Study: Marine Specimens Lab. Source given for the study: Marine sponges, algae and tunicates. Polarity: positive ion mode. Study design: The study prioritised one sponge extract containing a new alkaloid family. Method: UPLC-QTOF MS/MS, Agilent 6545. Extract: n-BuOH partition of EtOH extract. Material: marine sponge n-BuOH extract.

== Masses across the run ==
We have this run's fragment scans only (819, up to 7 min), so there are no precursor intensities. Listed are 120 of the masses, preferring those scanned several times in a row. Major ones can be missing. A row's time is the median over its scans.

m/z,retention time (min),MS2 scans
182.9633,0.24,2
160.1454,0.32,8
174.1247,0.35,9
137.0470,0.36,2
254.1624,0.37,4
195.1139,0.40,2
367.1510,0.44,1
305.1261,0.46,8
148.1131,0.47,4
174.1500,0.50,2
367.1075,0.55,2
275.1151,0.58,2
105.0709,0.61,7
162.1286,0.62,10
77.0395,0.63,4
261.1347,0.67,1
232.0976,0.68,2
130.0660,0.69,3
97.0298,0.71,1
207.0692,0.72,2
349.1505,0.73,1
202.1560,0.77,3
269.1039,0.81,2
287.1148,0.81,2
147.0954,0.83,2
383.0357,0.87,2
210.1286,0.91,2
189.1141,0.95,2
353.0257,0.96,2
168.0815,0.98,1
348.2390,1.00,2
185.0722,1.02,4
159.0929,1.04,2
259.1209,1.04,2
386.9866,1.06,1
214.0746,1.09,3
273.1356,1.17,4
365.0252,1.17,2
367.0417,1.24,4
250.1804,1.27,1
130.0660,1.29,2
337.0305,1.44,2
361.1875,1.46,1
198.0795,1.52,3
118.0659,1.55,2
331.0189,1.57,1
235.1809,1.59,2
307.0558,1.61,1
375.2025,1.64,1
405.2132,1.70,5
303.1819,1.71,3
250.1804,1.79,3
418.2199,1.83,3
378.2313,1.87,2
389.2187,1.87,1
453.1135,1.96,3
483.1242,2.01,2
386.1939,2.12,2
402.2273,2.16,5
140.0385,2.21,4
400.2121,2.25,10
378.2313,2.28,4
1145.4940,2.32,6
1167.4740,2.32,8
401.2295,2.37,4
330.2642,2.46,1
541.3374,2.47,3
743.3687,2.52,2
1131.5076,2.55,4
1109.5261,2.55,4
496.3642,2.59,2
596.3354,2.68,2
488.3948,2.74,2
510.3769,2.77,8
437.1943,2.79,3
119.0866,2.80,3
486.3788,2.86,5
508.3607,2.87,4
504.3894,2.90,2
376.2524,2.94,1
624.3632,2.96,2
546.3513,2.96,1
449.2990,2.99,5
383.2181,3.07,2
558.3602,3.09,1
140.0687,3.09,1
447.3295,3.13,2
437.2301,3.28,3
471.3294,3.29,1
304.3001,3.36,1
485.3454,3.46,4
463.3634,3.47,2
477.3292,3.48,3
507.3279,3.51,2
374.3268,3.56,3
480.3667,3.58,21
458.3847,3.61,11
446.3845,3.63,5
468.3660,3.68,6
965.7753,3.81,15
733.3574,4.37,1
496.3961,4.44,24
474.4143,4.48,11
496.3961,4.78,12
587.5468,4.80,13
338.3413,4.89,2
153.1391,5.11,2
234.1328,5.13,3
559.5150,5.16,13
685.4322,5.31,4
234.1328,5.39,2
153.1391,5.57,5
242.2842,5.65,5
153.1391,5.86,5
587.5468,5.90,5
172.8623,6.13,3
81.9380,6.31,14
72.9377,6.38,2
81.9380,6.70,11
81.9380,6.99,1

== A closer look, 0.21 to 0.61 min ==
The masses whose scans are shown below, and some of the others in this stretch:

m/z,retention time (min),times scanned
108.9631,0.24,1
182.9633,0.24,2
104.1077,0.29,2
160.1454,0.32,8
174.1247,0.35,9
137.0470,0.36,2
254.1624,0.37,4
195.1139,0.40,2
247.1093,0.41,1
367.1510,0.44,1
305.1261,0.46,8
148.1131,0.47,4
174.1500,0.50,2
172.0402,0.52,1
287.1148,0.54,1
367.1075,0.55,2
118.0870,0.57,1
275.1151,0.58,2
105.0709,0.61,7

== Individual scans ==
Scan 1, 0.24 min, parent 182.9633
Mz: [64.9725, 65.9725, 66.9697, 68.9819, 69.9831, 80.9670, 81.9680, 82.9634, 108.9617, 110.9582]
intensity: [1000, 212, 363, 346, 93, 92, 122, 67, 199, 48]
Likely inorganic or metal-containing ion. Estimated probability 0.80.

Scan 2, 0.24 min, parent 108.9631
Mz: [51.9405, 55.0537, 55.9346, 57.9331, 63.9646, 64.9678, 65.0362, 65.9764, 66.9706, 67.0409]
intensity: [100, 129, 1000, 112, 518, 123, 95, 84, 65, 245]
Likely inorganic or metal-containing ion. Estimated probability 0.80.

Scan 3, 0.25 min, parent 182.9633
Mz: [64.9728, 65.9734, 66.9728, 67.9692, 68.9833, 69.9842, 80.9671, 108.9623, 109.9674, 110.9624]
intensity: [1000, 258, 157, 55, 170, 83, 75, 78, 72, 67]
Likely inorganic or metal-containing ion. Estimated probability 0.80.

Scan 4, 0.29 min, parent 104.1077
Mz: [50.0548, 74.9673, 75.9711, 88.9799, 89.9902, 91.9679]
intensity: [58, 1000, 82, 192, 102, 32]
Ion formula C5H14NO+; adduct and structure open. A better scan would help confirm this. Some main peaks are unassigned, so the spectrum may be mixed.

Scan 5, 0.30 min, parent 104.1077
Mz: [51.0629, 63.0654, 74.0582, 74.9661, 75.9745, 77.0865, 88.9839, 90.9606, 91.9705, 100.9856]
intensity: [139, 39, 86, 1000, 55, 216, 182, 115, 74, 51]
Ion formula C5H14NO+; adduct and structure open. A better scan would help confirm this. Some main peaks are unassigned, so the spectrum may be mixed.

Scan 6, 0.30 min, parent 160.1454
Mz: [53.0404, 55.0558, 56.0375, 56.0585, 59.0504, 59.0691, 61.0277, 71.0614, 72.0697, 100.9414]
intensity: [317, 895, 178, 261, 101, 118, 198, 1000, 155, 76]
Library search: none. No confident formula. Small ions: 71.0614 C3H7N2+, 59.0504 C3H7O+.

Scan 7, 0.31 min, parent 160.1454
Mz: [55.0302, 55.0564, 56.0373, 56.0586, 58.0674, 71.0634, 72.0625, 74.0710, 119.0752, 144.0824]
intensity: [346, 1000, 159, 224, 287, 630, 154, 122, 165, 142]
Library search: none. No confident formula. Small ions: 74.0710 C2H8N3+.

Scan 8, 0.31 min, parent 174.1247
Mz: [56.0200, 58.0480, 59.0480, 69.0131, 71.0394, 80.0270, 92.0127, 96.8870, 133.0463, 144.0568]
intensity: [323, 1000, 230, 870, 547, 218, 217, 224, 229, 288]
Tentative composition C7H16N3O2+. A better scan would help confirm this. Some main peaks are unassigned, so the spectrum may be mixed.

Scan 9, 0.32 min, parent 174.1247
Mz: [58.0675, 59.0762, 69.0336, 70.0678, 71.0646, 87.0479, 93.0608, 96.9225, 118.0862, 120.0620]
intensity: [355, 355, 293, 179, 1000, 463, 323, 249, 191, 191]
Tentative composition C7H16N3O2+. A better scan would help confirm this. Some main peaks are unassigned, so the spectrum may be mixed.

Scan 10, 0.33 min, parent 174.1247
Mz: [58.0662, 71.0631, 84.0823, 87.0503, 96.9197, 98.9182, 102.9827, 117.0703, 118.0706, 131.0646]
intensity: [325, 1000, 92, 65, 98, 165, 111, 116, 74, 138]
Tentative composition C7H16N3O2+. A better scan would help confirm this. Some main peaks are unassigned, so the spectrum may be mixed.

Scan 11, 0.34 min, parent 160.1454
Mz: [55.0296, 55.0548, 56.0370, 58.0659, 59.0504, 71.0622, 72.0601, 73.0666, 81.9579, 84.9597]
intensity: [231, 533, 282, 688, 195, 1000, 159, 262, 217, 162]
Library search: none. No confident formula. Small ions: 59.0504 C3H7O+, 58.0659 C3H8N+, 55.0548 C4H7+.

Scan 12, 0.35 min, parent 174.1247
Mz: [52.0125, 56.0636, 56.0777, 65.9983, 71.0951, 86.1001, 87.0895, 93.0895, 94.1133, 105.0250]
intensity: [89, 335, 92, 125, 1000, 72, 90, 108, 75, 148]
Tentative composition C7H16N3O2+. A better scan would help confirm this. Some main peaks are unassigned, so the spectrum may be mixed.

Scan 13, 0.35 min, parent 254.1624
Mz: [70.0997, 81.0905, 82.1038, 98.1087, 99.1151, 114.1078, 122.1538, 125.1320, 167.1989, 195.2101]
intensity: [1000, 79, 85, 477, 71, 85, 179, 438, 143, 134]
Tentative composition C11H20N5O2+. A better scan would help confirm this. Some main peaks are unassigned, so the spectrum may be mixed.

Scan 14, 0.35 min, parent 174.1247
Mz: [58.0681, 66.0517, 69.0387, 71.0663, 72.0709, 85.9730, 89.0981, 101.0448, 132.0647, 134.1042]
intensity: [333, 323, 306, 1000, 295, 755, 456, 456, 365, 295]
Tentative composition C7H16N3O2+. A better scan would help confirm this. Some main peaks are unassigned, so the spectrum may be mixed.

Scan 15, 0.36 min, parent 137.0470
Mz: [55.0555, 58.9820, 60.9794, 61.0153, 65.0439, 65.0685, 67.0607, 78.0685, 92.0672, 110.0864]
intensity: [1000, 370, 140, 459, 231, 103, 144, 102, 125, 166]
Tentative composition C5H10KN2+. This ion alone may not settle the call. Some main peaks are unassigned, so the spectrum may be mixed.

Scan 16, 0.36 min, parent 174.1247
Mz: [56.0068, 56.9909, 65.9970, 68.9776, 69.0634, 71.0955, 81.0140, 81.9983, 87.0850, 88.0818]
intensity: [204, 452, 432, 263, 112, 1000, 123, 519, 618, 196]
Tentative composition C7H16N3O2+. A better scan would help confirm this. Some main peaks are unassigned, so the spectrum may be mixed.

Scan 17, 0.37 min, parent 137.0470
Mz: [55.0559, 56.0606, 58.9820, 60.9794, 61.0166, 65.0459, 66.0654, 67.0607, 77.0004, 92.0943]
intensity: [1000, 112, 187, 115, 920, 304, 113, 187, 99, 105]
Tentative composition C5H10KN2+. This ion alone may not settle the call. Some main peaks are unassigned, so the spectrum may be mixed.

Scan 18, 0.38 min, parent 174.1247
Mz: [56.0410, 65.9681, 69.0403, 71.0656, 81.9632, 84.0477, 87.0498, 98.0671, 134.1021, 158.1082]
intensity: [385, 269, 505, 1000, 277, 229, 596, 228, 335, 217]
Tentative composition C7H16N3O2+. A better scan would help confirm this. Some main peaks are unassigned, so the spectrum may be mixed.

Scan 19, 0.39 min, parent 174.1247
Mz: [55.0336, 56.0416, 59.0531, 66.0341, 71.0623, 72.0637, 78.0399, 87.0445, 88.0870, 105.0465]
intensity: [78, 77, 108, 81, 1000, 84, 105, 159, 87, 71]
Tentative composition C7H16N3O2+. A better scan would help confirm this. Some main peaks are unassigned, so the spectrum may be mixed.

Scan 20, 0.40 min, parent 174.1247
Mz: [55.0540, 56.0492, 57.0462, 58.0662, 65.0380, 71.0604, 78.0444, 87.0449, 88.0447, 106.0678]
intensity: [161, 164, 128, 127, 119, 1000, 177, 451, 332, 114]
Tentative composition C7H16N3O2+. A better scan would help confirm this. Estimated probability 0.64.

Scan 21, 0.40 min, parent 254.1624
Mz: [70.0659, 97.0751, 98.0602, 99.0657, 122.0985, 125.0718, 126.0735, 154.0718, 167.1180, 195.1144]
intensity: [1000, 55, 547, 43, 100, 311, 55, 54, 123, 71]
Fragment formulas: 125.0718 C6H9N2O+, 98.0602 C5H8NO+, 70.0659 C4H8N+. [M+H]+ of C11H19N5O2; a weak lead is Verpacamide A, NC(N)=NCCCC1NC(=O)C2CCCN2C1=O or something close to it. Estimated probability 0.68. Likely class: Carboxylic acids and derivatives.

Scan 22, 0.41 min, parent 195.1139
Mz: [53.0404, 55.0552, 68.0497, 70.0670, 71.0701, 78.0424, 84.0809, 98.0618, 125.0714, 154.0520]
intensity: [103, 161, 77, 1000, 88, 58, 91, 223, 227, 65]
Ion formula C10H15N2O2+; adduct and structure open. A better scan would help confirm this. Some main peaks are unassigned, so the spectrum may be mixed.

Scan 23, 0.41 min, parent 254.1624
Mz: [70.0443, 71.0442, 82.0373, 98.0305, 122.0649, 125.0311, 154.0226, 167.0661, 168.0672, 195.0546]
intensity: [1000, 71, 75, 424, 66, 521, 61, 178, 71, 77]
Tentative composition C11H20N5O2+. A better scan would help confirm this. Some main peaks are unassigned, so the spectrum may be mixed.

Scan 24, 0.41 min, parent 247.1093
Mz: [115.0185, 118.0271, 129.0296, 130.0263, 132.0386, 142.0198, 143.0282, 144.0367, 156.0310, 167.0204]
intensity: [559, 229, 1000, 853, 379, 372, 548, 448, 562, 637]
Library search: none. No confident formula.

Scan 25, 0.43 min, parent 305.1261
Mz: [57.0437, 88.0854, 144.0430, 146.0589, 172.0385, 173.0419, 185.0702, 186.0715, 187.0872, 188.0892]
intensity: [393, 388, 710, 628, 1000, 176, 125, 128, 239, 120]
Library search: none. No confident formula. Small ions: 88.0854 C3H10N3+, 57.0437 C2H5N2+.

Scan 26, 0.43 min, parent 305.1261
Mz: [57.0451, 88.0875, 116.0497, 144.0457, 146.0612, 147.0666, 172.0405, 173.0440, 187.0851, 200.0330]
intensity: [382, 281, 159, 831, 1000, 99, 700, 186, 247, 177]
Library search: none. Tentative formulas, best first: C11H21N4O4S+ 0.10. Small ions: 116.0497 C8H6N+, 88.0875 C3H10N3+, 57.0451 C2H5N2+.

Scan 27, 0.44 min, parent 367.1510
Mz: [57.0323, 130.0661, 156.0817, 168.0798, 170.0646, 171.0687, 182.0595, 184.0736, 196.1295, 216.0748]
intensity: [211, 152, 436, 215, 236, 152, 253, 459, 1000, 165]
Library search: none. No confident formula. Small ions: 130.0661 C9H8N+, 57.0323 C3H5O+. Possible markers: 130.0661 (indole methylene).

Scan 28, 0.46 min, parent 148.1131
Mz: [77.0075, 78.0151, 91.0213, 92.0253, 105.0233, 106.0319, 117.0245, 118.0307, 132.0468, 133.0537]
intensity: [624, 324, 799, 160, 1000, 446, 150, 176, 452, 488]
Ion formula C10H14N+; adduct and structure open. A better scan would help confirm this. Some main peaks are unassigned, so the spectrum may be mixed.

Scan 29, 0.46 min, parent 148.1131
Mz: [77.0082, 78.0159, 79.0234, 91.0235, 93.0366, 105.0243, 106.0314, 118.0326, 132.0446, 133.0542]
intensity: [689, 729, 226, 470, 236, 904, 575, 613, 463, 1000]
Ion formula C10H14N+; adduct and structure open. A better scan would help confirm this. Some main peaks are unassigned, so the spectrum may be mixed.

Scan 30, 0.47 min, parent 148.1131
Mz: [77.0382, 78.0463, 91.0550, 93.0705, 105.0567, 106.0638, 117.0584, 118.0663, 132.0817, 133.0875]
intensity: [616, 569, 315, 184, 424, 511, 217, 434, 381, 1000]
Assigned product ions: 118.0663 C8H8N+, 106.0638 C7H8N+, 77.0382 C6H5+. Ion formula C10H14N+; adduct and structure open. Estimated probability 0.99.
Structure candidates for C10H14N [M]+, most likely first:
ethenyl-dimethyl-phenylazanium, C=C[N+](C)(C)c1ccccc1 0.08
CC1C[N+]1(C)c1ccccc1 (in silico) 0.03
not listed 0.89

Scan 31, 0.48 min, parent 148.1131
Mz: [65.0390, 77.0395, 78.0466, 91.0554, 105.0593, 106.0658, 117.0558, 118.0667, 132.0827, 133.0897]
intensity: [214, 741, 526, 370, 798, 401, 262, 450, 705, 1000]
Fragment formulas: 106.0658 C7H8N+, 91.0554 C7H7+, 77.0395 C6H5+, 65.0390 C5H5+. Ion formula C10H14N+; adduct and structure open. Estimated probability 0.99.
Structure candidates for C10H14N [M]+, most likely first:
ethenyl-dimethyl-phenylazanium, C=C[N+](C)(C)c1ccccc1 0.08
CC1C[N+]1(C)c1ccccc1 (in silico) 0.03
not listed 0.89

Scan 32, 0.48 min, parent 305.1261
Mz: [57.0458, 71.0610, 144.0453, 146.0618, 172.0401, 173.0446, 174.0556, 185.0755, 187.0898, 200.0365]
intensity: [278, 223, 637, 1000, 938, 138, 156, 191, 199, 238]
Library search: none. No confident formula. Small ions: 71.0610 C3H7N2+, 57.0458 C2H5N2+.

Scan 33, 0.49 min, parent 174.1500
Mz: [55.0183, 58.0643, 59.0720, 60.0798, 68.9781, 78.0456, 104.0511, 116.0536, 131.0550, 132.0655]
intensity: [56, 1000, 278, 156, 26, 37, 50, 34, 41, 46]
Tentative composition C9H20NO2+. A better scan would help confirm this. Estimated probability 0.68.
Structure candidates for C9H20NO2 [M]+, most likely first:
Muscarine, CC1OC(C[N+](C)(C)C)CC1O 0.24
not listed 0.76

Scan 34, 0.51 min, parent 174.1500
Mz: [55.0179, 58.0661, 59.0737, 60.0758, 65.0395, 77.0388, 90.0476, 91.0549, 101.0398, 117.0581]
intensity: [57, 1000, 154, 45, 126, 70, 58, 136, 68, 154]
Tentative composition C9H20NO2+. A better scan would help confirm this. Estimated probability 0.68.
Structure candidates for C9H20NO2 [M]+, most likely first:
Muscarine, CC1OC(C[N+](C)(C)C)CC1O 0.24
not listed 0.76

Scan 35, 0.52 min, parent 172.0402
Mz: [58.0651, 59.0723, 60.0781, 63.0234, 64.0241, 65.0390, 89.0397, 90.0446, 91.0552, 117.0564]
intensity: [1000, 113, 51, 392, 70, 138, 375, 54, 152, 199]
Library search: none. No confident formula. Small ions: 63.0234 C5H3+.

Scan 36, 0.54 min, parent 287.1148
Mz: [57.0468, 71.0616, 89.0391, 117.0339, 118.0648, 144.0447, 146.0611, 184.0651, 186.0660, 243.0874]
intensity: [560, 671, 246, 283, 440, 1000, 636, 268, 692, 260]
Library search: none. Tentative formulas, best first: C12H20N2O4P+ 0.11. Small ions: 89.0391 C7H5+, 71.0616 C3H7N2+.

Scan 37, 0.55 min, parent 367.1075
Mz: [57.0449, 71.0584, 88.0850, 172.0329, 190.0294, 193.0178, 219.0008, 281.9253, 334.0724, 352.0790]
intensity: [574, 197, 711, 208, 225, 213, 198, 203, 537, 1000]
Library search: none. No confident formula. Small ions: 57.0449 C2H5N2+.

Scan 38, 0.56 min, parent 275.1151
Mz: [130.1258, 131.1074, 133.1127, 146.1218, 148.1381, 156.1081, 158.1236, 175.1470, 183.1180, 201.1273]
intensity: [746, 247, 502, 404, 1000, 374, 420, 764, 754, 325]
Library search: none. No confident formula. Small ions: 131.1074 C7H15O2+.

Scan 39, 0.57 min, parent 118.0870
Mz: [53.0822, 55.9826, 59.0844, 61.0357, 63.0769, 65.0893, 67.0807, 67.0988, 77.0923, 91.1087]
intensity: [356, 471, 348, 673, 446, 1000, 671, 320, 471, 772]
Tentative composition C5H12NO2+. A better scan would help confirm this. Some main peaks are unassigned, so the spectrum may be mixed.

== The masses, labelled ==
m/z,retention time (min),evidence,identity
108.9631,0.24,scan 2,probably an inorganic or metal-containing ion
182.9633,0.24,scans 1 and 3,probably an inorganic or metal-containing ion
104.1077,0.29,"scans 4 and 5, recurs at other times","probably C5H14NO+ (the spectrum may be mixed) (perhaps background, or a peak's tail)"
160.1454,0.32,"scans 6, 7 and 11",not assigned
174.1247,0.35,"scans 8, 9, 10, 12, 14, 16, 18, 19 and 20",tentatively C7H16N3O2+ (the spectrum may be mixed)
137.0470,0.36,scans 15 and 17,tentatively C5H10KN2+ (the spectrum may be mixed)
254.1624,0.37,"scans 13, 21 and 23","tentatively Verpacamide A or an isomer, C11H19N5O2 [M+H]+"
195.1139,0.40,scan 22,probably C10H15N2O2+ (the spectrum may be mixed)
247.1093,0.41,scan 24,not assigned
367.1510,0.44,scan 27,not assigned
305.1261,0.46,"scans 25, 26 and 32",not assigned
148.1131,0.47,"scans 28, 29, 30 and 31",probably C10H14N+ (the spectrum may be mixed)
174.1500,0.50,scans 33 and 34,tentatively C9H20NO2+
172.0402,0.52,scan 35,not assigned
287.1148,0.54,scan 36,not assigned
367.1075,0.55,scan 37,not assigned
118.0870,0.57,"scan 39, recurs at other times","tentatively C5H12NO2+ (the spectrum may be mixed) (perhaps background, or a peak's tail)"
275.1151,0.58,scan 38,not assigned
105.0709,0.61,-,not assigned